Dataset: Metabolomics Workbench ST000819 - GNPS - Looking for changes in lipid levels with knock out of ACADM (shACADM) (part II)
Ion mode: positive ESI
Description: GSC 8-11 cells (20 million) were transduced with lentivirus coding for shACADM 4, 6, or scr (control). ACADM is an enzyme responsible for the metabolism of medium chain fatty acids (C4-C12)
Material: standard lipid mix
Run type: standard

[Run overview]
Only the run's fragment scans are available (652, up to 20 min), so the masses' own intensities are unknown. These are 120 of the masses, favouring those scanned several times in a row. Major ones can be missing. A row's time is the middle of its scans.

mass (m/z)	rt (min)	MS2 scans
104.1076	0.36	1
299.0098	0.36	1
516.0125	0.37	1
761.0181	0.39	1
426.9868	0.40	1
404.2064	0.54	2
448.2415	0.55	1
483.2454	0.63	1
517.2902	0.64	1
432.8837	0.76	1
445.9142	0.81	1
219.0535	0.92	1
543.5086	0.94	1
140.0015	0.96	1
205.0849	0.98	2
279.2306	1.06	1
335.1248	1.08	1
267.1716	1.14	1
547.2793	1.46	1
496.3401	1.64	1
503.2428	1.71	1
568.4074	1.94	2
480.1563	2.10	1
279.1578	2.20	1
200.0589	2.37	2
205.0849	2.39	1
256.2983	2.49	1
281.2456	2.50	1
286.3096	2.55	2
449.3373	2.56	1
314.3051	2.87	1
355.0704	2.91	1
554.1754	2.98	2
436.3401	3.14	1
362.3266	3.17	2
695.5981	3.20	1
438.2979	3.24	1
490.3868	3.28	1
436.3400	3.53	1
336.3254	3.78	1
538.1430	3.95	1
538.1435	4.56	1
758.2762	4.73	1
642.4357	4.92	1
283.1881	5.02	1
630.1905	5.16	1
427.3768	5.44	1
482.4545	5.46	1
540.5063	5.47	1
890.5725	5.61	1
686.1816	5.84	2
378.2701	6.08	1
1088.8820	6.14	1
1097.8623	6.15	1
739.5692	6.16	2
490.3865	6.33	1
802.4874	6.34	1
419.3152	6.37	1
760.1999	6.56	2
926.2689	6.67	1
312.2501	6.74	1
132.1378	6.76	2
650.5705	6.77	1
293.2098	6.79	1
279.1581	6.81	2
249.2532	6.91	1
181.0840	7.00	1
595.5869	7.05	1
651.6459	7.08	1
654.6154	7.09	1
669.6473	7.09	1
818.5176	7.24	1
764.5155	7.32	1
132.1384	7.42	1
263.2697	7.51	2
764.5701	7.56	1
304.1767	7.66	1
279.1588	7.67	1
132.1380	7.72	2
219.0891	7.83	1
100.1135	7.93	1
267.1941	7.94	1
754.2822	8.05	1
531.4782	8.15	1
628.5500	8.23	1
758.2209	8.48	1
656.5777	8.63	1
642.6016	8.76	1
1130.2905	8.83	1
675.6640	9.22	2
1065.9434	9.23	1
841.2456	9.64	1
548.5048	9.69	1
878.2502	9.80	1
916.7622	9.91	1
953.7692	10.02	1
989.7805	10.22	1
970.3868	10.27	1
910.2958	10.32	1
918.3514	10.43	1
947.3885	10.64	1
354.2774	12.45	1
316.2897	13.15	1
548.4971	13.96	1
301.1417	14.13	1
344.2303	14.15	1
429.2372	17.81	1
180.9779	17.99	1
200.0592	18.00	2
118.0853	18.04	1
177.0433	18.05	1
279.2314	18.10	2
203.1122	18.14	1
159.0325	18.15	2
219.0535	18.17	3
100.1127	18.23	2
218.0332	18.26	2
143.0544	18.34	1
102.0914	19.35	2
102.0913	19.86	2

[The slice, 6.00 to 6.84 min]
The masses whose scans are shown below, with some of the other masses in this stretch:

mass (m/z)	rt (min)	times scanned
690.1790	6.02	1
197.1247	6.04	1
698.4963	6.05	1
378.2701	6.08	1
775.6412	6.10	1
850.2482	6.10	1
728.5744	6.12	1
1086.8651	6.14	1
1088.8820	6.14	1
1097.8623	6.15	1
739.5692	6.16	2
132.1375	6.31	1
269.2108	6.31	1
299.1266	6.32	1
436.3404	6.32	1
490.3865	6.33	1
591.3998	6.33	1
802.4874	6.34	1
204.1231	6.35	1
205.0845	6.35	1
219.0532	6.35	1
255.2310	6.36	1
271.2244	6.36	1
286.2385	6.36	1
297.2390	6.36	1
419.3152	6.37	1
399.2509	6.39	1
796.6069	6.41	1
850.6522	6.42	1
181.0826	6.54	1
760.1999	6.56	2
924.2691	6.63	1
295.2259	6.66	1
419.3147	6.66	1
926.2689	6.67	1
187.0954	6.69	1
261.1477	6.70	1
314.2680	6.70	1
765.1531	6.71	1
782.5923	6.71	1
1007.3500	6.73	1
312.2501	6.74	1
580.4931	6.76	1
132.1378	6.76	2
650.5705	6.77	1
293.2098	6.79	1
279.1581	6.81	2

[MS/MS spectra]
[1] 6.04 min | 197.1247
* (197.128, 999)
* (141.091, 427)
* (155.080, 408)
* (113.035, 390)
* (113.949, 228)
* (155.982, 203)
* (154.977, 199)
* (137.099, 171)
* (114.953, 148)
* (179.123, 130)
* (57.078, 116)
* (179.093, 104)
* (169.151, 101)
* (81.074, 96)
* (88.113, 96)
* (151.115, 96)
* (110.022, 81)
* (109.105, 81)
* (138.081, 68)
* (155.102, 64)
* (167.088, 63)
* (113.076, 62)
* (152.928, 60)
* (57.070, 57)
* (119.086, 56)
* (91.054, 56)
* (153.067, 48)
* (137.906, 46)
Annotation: Low-mass fragments fit 57.070 C4H9+.

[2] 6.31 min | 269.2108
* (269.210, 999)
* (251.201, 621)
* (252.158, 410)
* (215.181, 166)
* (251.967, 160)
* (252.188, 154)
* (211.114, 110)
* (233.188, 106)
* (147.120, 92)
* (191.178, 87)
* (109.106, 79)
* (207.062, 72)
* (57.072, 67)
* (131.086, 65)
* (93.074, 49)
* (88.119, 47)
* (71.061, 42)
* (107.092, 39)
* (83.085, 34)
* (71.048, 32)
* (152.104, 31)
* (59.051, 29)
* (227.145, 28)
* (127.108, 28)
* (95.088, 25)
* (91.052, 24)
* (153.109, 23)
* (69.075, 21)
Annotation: Best ion formula, uncertain: C16H29O3+.

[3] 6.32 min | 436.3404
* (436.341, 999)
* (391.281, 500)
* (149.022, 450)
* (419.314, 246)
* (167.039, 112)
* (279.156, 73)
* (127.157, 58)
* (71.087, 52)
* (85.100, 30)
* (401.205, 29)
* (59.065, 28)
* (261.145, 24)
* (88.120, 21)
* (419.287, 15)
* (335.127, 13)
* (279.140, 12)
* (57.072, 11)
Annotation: Best ion formula, uncertain: C26H46NO4+. Another ion of the same compound would help confirm this.

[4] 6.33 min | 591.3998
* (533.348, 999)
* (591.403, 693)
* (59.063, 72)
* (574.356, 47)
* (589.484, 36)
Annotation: Ranked ion formulas (unconfirmed): C33H55N2O7+ 0.10.

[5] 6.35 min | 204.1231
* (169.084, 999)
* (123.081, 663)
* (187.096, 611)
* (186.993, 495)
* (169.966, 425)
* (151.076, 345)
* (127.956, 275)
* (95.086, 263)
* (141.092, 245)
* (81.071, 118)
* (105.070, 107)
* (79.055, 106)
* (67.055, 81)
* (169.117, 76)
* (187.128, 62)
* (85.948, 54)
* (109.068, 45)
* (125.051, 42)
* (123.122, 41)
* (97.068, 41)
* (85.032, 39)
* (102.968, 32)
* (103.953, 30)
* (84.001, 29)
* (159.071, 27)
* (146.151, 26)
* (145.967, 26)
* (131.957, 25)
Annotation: Ion C9H18NO4+, likely [M+NH4]+ of C9H14O4; structure open.

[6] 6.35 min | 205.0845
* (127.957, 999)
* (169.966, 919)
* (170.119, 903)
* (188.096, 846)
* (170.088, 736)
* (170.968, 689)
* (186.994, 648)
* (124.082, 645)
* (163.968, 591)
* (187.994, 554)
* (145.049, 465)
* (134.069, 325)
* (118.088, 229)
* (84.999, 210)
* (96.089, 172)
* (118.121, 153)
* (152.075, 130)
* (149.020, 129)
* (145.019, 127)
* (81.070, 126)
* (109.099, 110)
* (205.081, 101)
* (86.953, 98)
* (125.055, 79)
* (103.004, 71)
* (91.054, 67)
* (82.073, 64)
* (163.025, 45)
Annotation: Best ion formula, uncertain: C12H13O3+. The call may need more than this one scan. Much of the strong signal is not assigned to this ion.

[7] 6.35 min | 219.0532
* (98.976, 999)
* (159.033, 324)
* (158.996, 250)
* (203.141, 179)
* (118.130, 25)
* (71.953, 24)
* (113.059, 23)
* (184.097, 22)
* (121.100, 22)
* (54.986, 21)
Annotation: Reads as metal adduct ion.

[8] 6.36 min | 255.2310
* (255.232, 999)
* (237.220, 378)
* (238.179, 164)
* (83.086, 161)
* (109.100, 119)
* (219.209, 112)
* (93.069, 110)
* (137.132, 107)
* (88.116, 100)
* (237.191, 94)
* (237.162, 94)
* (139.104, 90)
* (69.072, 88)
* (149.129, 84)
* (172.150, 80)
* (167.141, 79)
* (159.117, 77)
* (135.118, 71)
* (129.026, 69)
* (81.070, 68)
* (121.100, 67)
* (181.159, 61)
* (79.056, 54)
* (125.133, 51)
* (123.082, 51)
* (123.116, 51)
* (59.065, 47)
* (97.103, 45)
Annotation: The ion is C16H31O2+.

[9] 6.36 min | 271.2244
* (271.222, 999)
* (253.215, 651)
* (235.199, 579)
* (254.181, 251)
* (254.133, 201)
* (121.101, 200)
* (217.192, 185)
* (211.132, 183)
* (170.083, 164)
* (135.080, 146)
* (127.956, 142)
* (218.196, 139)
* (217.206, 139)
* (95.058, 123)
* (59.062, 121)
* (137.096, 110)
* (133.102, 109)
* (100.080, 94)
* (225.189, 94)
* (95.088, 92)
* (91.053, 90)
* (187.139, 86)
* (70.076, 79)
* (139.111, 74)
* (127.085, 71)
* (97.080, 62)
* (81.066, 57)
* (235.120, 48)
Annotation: Losses from the precursor: H2O to 253.215, 3 H2O to 217.192.

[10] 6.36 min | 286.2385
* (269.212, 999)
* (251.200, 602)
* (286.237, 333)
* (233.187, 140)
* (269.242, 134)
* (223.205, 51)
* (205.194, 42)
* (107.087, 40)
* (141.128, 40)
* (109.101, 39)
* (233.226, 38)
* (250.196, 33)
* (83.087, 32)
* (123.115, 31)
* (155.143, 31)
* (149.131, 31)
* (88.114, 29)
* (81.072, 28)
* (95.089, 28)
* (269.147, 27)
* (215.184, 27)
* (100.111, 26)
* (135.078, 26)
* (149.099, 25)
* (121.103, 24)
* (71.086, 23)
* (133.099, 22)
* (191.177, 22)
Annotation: Losses from the precursor: NH3 to 269.212, H2O + NH3 to 251.200.

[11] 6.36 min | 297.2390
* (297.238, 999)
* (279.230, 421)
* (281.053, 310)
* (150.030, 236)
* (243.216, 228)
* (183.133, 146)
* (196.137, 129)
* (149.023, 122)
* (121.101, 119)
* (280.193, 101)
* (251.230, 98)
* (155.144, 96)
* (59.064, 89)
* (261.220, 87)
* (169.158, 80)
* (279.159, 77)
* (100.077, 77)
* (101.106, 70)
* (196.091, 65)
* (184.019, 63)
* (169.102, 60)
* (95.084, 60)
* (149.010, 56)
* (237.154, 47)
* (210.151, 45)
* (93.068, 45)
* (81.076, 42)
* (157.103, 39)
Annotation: Losses from the precursor: H2O to 279.230.

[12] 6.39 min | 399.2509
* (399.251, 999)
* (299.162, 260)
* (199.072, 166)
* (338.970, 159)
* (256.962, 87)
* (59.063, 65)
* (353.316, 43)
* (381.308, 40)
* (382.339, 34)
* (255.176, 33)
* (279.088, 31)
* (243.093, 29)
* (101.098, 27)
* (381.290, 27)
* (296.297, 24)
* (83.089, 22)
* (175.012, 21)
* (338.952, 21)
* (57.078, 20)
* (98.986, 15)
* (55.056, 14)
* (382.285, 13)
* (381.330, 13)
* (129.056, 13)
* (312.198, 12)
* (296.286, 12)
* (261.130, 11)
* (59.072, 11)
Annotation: Tri(butoxyethyl)phosphate, CCCCOCCOP(=O)(OCCOCCCC)OCCOCCCC or a close isomer (C18H39O7P, [M+H]+).

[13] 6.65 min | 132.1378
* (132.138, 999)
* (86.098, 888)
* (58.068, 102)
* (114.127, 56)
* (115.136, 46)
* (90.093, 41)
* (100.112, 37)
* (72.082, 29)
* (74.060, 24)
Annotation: The ion is C7H18NO+. This scan alone may not settle the call.

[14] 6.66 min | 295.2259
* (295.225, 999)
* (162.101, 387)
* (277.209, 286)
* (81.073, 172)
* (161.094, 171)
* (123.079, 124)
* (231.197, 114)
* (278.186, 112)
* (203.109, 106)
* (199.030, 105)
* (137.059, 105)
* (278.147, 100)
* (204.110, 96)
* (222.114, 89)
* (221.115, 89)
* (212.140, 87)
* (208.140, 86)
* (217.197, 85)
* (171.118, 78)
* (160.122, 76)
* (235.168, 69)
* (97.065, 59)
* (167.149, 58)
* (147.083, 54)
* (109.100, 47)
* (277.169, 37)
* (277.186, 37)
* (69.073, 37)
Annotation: Best ion formula, uncertain: C18H31O3+.

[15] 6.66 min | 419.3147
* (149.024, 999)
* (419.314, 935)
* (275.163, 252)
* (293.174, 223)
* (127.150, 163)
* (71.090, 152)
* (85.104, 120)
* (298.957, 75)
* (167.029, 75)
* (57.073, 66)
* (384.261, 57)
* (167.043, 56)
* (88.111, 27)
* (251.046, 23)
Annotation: The ion is C26H43O4+. This scan alone may not settle the call.

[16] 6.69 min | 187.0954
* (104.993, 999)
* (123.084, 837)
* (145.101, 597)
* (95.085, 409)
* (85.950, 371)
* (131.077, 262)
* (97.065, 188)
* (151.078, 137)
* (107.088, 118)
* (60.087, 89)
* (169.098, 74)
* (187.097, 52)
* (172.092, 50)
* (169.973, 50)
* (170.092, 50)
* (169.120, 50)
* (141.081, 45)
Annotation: Low-mass fragments fit 97.065 C6H9O+, 95.085 C7H11+.

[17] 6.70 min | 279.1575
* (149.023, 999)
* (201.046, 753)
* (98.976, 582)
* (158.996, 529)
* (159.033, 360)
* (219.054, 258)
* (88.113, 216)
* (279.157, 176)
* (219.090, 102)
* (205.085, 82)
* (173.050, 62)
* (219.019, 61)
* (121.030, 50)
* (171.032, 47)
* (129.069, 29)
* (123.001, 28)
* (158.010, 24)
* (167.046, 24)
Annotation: Likely calcium adduct ion: CaC10H27N2O4+.

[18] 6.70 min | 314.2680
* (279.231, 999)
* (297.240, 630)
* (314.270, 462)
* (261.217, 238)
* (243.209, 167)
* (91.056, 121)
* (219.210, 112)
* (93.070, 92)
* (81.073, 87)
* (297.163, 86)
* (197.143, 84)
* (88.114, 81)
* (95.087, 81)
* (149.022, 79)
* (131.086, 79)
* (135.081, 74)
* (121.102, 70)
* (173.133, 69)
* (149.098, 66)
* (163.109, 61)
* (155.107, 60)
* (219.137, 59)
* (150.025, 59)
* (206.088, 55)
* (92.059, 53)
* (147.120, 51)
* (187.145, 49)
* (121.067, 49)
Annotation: Losses from the precursor: H2O + NH3 to 279.231. Low-mass fragments fit 93.070 C7H9+.

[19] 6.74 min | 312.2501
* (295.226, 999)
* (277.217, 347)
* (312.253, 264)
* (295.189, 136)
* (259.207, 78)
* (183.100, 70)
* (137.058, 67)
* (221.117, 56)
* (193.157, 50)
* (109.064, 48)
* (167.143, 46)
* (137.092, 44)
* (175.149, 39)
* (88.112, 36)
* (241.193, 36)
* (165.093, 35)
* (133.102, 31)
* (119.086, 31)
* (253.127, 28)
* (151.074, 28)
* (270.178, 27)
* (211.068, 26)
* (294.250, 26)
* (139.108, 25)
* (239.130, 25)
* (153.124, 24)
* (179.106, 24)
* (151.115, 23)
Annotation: Best ion formula, uncertain: C18H34NO3+.
Annotated peaks:
312.253: C18H34NO3+ (precursor)
295.226: C18H31O3+
277.217: C18H29O2+
167.143: C11H19O+
109.064: C7H9O+

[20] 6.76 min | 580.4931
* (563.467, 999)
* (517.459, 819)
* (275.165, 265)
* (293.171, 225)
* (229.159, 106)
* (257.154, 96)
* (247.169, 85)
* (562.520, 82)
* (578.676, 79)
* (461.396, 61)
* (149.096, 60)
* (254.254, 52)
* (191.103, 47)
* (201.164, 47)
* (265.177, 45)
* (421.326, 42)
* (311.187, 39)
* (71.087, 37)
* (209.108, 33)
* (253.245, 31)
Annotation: Ion C35H66NO5+, likely [M+NH4]+ of C35H62O5; structure open.
Annotated peaks:
563.467: C35H63O5+
517.459: C34H61O3+
275.165: C17H23O3+
257.154: C17H21O2+
247.169: C16H23O2+
229.159: C16H21O+
201.164: C15H21+
149.096: C10H13O+

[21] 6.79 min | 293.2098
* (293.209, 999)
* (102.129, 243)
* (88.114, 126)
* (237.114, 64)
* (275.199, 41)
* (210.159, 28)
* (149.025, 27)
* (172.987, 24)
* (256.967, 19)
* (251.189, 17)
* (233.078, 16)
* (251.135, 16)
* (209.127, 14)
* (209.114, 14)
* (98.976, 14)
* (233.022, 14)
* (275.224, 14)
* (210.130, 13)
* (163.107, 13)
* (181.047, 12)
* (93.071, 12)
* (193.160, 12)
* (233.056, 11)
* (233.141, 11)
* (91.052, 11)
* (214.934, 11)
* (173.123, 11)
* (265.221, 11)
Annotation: Losses from the precursor: H2O to 275.199.

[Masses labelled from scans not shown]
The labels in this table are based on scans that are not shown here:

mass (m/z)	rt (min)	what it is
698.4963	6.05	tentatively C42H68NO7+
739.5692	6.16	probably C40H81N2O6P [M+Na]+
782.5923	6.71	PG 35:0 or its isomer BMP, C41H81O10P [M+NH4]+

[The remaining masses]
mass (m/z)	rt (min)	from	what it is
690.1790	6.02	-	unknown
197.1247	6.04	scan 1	unknown
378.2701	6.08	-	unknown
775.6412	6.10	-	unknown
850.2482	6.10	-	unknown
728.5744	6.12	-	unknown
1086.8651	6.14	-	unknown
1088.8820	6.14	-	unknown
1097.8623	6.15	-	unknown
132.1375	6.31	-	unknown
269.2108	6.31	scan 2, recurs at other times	tentatively C16H29O3+ (perhaps background, or a peak's tail)
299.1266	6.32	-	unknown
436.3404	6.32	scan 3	tentatively C26H46NO4+
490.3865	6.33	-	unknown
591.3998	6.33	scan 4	unknown
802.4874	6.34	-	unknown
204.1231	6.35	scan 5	probably C9H14O4 [M+NH4]+
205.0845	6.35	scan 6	tentatively C12H13O3+ (the spectrum may be mixed)
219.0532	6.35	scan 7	probably a metal adduct ion
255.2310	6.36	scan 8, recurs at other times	probably C16H31O2+ (perhaps background, or a peak's tail)
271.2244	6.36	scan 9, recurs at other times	unknown (perhaps background, or a peak's tail)
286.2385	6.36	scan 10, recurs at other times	unknown (perhaps background, or a peak's tail)
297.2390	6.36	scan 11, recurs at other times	unknown (perhaps background, or a peak's tail)
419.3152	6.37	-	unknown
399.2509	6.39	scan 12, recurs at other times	likely Tri(butoxyethyl)phosphate or an isomer, C18H39O7P [M+H]+, usually a lab contaminant (perhaps background, or a peak's tail)
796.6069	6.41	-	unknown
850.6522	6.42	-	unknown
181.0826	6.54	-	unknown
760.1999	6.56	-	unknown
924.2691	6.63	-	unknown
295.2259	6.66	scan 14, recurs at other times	tentatively C18H31O3+ (perhaps background, or a peak's tail)
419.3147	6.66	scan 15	probably C26H43O4+
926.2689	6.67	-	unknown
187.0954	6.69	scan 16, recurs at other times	unknown (perhaps background, or a peak's tail)
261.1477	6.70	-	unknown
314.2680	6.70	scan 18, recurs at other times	unknown (perhaps background, or a peak's tail)
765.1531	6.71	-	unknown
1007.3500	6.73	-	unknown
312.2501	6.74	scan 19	tentatively C18H34NO3+
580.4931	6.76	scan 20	probably C35H62O5 [M+NH4]+
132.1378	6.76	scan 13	probably C7H18NO+
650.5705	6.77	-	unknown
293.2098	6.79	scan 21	unknown
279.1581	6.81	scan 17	probably a calcium adduct ion